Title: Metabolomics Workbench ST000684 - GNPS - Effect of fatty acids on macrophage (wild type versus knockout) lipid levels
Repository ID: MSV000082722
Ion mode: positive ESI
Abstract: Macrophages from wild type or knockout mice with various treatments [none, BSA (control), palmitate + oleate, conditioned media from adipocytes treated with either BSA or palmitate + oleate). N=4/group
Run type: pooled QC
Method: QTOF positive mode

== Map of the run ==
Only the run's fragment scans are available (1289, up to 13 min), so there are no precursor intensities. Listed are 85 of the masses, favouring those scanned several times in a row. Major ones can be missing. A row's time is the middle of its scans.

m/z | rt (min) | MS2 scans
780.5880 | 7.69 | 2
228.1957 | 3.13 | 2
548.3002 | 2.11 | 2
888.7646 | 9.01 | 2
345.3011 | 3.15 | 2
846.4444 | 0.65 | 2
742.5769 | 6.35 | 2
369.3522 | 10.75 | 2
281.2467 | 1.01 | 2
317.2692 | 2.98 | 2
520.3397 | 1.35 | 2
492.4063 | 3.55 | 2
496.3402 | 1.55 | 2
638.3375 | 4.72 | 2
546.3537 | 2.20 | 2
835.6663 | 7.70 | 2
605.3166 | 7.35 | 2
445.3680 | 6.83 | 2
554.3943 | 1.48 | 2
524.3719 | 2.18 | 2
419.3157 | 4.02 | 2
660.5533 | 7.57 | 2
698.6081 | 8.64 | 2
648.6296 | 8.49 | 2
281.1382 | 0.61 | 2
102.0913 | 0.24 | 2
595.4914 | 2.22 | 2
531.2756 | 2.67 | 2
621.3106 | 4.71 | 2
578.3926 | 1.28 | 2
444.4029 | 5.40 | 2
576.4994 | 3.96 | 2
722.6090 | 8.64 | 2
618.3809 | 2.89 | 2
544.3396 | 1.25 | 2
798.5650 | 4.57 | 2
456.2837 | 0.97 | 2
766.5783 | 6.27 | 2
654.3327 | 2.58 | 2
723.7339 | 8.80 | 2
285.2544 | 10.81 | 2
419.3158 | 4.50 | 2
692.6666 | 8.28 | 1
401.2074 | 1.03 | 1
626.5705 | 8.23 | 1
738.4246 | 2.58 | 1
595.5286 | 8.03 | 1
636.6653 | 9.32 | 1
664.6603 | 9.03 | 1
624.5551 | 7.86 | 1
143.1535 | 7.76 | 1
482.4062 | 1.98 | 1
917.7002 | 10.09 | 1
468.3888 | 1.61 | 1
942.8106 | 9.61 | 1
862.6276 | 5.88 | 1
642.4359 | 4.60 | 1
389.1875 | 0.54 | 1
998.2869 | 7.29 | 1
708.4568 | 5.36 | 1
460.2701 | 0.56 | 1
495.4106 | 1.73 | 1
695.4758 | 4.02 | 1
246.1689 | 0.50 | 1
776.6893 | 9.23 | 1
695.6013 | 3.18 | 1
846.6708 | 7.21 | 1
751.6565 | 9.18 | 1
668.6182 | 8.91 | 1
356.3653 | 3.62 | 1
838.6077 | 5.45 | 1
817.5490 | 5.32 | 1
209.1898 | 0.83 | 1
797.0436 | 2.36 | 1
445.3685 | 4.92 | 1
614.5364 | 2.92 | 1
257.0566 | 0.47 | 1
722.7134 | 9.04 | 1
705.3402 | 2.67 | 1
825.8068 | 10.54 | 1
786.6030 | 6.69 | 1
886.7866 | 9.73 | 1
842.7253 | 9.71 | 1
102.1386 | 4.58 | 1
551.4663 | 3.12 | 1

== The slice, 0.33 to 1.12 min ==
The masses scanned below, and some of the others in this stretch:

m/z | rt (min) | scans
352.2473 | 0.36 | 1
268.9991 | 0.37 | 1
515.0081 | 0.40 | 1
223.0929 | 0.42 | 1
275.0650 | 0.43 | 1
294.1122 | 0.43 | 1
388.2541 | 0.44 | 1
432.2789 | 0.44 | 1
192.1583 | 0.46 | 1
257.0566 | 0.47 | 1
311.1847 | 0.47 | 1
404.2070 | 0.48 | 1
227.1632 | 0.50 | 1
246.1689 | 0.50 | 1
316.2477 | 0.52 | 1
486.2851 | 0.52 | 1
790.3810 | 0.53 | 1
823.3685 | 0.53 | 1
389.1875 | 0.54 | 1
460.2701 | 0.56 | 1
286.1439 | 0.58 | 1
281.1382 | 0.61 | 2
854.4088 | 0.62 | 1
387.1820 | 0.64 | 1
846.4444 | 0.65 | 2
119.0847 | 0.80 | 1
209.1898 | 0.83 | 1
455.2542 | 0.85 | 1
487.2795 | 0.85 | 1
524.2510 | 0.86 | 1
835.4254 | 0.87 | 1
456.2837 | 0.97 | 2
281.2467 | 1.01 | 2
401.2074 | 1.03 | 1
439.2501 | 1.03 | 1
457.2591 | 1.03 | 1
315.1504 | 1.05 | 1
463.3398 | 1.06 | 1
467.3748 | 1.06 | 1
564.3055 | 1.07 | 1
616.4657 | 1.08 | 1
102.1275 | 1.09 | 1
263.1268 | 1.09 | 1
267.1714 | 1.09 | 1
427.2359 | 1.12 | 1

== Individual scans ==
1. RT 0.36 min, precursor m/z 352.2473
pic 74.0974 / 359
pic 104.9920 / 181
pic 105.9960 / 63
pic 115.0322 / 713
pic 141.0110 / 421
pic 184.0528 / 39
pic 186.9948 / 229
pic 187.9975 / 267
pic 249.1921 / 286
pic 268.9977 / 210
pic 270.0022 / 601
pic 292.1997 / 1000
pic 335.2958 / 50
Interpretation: Tentative composition C20H34NO4+. This spectrum alone may not be enough to confirm it.

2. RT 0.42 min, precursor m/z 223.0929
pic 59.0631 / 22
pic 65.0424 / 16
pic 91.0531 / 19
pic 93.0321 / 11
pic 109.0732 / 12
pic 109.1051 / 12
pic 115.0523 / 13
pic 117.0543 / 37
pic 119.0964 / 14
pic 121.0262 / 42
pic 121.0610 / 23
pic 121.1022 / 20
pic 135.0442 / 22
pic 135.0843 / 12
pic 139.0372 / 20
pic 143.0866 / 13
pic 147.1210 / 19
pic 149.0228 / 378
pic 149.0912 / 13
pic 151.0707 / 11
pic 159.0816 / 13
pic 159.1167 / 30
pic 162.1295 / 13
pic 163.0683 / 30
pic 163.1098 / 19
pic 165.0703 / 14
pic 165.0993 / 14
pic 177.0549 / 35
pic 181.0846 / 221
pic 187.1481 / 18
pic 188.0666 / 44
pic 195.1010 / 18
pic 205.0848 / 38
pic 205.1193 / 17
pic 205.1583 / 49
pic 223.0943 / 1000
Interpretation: By mass alone: 117.0543 C5H9O3+.

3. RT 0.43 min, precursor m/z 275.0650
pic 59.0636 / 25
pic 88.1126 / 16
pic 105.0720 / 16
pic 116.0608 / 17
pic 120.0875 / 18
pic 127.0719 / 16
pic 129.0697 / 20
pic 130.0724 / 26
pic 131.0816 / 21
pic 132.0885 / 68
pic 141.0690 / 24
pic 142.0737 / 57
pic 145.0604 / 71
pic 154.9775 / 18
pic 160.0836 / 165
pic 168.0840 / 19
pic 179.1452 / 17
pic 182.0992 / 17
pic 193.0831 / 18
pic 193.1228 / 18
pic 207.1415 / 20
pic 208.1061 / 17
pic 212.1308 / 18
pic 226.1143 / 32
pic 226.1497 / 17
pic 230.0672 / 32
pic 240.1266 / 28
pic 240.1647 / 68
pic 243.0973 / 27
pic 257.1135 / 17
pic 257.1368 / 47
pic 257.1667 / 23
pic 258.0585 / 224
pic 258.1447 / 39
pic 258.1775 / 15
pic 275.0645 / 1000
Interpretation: By mass alone: 145.0604 C5H9N2O3+.

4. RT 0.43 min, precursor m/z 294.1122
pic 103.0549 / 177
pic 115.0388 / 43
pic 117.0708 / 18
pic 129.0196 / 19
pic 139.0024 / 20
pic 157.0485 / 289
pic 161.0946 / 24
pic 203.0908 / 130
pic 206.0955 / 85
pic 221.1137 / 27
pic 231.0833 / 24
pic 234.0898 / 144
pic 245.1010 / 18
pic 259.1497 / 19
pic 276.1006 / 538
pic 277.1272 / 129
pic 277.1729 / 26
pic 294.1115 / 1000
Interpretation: Best structure, with high confidence: oxaprozin, O=C(O)CCc1nc(-c2ccccc2)c(-c2ccccc2)o1 (C18H15NO3, [M+H]+). Estimated probability 0.99. Class: Azoles.
Ranked candidates for C18H15NO3 [M+H]+:
- oxaprozin, O=C(O)CCc1nc(-c2ccccc2)c(-c2ccccc2)o1 (0.99)
- other (0.01)
Peak formulas, by exact mass:
- 103.0549: C8H7+
- 115.0388: C5H7O3+
- 206.0955: C15H12N+
- 234.0898: C16H12NO+ from *Cc1nc(-c2ccccc2)c(-c2ccccc2)o1
- 276.1006: C18H14NO2+
- 294.1115: precursor

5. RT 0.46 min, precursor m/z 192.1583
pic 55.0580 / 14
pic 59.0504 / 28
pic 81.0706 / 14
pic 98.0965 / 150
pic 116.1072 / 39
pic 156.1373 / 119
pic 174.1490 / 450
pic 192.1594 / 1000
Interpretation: C9H21NO3, seen as [M+H]+. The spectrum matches Triisopropanolamine, OC(C)CN(CC(C)O)CC(C)O (MSI level 2). Regioisomers cannot be ruled out by MS2.
Peak formulas, by exact mass:
- 81.0706: C6H9+
- 98.0965: C6H12N+
- 116.1072: C6H14NO+
- 156.1373: C9H18NO+
- 174.1490: C9H20NO2+
- 192.1594: precursor

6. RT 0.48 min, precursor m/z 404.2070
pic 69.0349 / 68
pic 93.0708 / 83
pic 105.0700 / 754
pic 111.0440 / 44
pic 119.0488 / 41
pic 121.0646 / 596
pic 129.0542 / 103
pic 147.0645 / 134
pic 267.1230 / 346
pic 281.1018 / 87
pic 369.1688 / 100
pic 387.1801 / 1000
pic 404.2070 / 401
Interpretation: Likely formula C22H26O6 ([M+NH4]+, ion C22H30NO6+). Estimated probability 0.99.
Ranked candidates for C22H26O6 [M+NH4]+:
- Cc1ccc(C2OC3COC(c4ccc(C)cc4)OC3C(C(O)CO)O2)cc1 (0.47)
- Cc1cccc(C2OC3COC(c4cccc(C)c4)OC3C(C(O)CO)O2)c1 (0.06)
- Cc1ccccc1C1OC2COC(c3ccccc3C)OC2C(C(O)CO)O1 (0.05)
- Cc1ccc(C2OCC(C3OC(c4ccc(C)cc4)OC3C(O)CO)O2)cc1 (0.04)
- other (0.38)
Peak formulas, by exact mass:
- 93.0708: C7H9+
- 105.0700: C8H9+
- 111.0440: C6H7O2+
- 119.0488: C8H7O+
- 121.0646: C8H9O+
- 129.0542: C6H9O3+
- 147.0645: C6H11O4+
- 267.1230: C14H19O5+
- 281.1018: C14H17O6+
- 369.1688: C22H25O5+
- 387.1801: C22H27O6+
- 404.2070: precursor

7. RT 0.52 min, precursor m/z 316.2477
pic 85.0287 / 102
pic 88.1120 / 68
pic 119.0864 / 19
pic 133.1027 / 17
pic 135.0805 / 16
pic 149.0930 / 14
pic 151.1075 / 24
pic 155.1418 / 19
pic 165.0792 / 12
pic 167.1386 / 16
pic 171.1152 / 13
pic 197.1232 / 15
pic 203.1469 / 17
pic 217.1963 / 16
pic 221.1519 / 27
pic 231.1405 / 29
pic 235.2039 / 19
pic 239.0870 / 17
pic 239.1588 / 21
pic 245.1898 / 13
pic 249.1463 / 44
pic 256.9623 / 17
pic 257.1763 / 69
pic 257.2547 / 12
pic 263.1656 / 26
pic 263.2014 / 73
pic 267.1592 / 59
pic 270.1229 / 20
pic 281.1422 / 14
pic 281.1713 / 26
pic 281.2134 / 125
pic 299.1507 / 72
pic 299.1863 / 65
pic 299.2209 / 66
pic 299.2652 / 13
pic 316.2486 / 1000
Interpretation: acylcarnitine; CAR 10:0; C17H33NO4; [M+H]+.
Peak formulas, by exact mass:
- 85.0287: C4H5O2+
- 88.1120: C5H14N+
- 119.0864: C9H11+
- 135.0805: C9H11O+
- 245.1898: C17H25O+
- 263.2014: C17H27O2+
- 299.2209: C17H31O4+
- 316.2486: precursor

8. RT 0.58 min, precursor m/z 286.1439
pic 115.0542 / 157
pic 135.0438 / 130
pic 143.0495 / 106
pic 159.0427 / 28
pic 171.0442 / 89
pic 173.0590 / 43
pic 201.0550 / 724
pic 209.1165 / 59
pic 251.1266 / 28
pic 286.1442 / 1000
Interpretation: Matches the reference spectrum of Piperine. Formula C17H19NO3, ion [M+H]+, structure O=C(C=CC=Cc1ccc2c(c1)OCO2)N1CCCCC1. Regioisomers cannot be ruled out by MS2.
Peak formulas, by exact mass:
- 115.0542: C9H7+
- 135.0438: C8H7O2+
- 143.0495: C10H7O+
- 171.0442: C11H7O2+
- 173.0590: C11H9O2+ from *C=CC=Cc1ccc2c(c1)OCO2
- 201.0550: C12H9O3+ from *C(=O)C=CC=Cc1ccc2c(c1)OCO2
- 286.1442: precursor

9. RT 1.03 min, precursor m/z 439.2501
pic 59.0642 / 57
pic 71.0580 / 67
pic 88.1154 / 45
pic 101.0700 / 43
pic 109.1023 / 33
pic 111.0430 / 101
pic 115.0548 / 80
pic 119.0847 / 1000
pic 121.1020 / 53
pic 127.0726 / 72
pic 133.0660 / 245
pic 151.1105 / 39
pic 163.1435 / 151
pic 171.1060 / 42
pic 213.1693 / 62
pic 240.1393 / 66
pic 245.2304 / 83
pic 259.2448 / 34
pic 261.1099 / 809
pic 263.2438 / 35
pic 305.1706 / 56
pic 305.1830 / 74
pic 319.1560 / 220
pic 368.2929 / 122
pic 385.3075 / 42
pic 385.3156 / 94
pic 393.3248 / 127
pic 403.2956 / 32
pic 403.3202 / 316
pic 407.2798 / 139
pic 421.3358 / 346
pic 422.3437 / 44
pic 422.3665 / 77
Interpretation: By mass alone: 163.1435 C7H19N2O2+, 121.1020 C9H13+, 119.0847 C9H11+, 115.0548 C9H7+.

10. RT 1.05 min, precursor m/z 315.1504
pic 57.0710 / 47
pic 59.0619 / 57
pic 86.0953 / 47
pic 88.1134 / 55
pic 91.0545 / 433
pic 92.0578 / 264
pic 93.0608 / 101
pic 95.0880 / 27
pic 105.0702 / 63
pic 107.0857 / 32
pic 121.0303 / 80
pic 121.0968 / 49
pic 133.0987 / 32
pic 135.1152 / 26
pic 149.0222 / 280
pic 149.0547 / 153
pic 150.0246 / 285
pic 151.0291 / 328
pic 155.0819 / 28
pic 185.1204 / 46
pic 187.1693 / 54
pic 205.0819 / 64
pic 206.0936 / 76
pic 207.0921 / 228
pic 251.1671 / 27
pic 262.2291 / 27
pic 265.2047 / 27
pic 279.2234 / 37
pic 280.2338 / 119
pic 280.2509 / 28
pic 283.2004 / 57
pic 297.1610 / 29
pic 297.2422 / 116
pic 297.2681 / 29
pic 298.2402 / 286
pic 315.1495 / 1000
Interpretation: By mass alone: 121.0968 C4H13N2O2+, 107.0857 C8H11+, 105.0702 C8H9+, 91.0545 C7H7+. Possible markers: 91.0545 (benzyl or tropylium).

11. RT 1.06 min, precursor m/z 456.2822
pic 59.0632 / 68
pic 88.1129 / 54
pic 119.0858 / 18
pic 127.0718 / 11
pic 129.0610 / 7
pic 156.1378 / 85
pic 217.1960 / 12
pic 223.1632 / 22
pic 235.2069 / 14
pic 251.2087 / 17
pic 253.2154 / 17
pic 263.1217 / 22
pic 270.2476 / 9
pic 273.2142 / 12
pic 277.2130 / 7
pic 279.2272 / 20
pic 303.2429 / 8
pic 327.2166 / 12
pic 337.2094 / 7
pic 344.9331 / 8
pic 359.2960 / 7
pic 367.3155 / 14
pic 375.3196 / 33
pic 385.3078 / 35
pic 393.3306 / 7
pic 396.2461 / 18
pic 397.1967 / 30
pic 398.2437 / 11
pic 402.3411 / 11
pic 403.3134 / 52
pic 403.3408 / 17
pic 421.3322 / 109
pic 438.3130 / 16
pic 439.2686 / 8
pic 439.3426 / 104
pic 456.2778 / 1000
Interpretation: By mass alone: 119.0858 C9H11+, 88.1129 C5H14N+.

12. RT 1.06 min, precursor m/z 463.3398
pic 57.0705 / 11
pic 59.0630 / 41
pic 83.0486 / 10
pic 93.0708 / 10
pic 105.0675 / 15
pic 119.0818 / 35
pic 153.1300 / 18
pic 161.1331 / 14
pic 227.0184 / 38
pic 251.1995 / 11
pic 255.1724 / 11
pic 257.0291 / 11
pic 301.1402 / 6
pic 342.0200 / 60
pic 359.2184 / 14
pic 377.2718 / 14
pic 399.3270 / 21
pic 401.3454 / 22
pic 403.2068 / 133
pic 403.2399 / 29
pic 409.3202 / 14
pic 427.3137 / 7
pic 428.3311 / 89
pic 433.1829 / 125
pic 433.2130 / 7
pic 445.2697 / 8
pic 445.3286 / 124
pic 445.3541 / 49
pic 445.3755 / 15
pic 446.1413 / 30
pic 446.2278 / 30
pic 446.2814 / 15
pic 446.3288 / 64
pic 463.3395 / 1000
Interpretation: Precursor loses H2O to 445.3286. By mass alone: 161.1331 C12H17+, 57.0705 C4H9+.

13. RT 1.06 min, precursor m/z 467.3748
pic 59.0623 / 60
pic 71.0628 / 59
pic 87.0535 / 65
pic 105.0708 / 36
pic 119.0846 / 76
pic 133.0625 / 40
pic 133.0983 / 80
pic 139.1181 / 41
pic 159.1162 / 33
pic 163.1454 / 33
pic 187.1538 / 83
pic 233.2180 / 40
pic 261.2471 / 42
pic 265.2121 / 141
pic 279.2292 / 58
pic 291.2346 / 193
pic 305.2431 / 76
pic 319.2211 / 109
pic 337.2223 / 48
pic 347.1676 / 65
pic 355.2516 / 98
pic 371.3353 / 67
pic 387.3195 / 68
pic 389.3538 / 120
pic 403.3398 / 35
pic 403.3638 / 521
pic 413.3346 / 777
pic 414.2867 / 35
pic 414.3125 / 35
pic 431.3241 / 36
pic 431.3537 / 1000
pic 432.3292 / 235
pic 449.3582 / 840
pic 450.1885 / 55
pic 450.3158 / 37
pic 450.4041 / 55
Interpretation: Precursor loses 2 H2O to 431.3537. By mass alone: 119.0846 C9H11+.

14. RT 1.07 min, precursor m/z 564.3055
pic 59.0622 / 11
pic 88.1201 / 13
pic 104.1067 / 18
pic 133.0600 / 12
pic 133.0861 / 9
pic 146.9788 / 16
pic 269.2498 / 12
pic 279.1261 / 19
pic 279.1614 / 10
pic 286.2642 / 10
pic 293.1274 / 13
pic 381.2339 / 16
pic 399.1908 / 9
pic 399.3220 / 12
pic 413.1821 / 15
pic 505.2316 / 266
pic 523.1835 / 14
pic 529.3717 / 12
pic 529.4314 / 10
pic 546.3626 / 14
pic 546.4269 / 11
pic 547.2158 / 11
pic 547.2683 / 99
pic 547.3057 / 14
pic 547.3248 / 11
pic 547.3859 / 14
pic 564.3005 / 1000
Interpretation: Precursor loses C3H9N to 505.2316. By mass alone: 104.1067 C5H14NO+.

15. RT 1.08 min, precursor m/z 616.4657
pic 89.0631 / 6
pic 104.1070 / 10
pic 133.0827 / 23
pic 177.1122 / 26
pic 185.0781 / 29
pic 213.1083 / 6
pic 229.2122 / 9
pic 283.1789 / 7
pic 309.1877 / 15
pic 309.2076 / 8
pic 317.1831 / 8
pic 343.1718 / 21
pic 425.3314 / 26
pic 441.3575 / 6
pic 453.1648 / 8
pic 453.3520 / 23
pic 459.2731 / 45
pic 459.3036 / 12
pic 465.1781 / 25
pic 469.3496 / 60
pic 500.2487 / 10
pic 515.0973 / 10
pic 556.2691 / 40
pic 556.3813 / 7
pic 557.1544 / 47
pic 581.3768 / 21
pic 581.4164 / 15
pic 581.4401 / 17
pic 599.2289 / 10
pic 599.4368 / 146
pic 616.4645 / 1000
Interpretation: Tentative composition C30H66NO11+. This spectrum alone may not be enough to confirm it.

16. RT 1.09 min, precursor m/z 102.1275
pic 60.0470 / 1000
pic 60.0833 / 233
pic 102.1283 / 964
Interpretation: Tentative composition C6H16N+.

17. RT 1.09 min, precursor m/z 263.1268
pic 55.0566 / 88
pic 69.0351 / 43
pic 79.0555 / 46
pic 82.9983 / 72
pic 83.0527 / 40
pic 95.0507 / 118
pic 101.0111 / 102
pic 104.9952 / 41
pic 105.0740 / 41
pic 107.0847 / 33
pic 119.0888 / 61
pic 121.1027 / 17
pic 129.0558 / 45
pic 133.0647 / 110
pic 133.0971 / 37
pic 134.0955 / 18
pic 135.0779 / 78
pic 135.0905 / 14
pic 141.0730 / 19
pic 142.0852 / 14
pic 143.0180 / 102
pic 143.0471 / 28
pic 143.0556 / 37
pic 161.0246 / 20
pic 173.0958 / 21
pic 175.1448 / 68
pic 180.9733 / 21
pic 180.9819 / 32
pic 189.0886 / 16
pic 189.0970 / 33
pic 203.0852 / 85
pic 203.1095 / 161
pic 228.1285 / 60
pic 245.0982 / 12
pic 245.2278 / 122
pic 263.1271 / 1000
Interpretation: By mass alone: 134.0955 C9H12N+, 133.0971 C5H13N2O2+, 107.0847 C8H11+.

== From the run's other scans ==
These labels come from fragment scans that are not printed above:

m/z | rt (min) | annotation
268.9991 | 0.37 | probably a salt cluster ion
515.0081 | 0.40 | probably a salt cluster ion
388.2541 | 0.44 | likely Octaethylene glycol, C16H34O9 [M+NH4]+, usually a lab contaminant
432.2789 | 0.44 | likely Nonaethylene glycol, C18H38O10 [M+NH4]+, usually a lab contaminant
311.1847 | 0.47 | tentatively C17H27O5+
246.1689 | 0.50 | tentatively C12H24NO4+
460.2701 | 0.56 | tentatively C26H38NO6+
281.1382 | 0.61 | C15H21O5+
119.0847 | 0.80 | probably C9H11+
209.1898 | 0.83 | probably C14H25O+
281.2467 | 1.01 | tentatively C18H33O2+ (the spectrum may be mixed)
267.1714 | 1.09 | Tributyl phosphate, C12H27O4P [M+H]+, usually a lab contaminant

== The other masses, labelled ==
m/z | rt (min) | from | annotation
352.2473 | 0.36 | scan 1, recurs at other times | tentatively C20H34NO4+ (perhaps background, or a peak's tail)
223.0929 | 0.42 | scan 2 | no label
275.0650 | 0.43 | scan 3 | no label
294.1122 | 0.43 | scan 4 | oxaprozin, C18H15NO3 [M+H]+
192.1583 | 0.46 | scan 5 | putatively Triisopropanolamine, C9H21NO3 [M+H]+, usually a lab contaminant
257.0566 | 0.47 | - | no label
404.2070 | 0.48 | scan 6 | probably C22H26O6 [M+NH4]+
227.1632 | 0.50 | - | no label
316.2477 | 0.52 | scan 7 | CAR 10:0, C17H33NO4 [M+H]+
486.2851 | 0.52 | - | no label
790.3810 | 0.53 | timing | probably [2M+NH4]+ of the molecule that gives 404.2070 (C22H26O6)
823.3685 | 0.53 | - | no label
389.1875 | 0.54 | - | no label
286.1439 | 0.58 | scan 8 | putatively Piperine, C17H19NO3 [M+H]+
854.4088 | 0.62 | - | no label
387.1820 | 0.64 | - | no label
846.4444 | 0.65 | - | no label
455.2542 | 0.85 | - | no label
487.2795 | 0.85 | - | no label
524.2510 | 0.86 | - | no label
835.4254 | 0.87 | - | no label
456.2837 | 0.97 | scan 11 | no label
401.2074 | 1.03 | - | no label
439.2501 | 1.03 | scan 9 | no label
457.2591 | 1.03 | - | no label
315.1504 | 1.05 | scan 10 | no label
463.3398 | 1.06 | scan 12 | no label
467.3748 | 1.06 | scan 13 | no label
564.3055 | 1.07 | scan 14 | no label
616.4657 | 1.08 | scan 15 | tentatively C30H66NO11+
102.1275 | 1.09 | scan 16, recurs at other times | tentatively C6H16N+ (perhaps background, or a peak's tail)
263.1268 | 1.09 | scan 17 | no label
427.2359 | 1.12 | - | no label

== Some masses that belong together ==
- At 0.48 min, 2 masses probably come from one molecule, C22H26O6: 404.2070 [M+NH4]+ and 790.3810 [2M+NH4]+.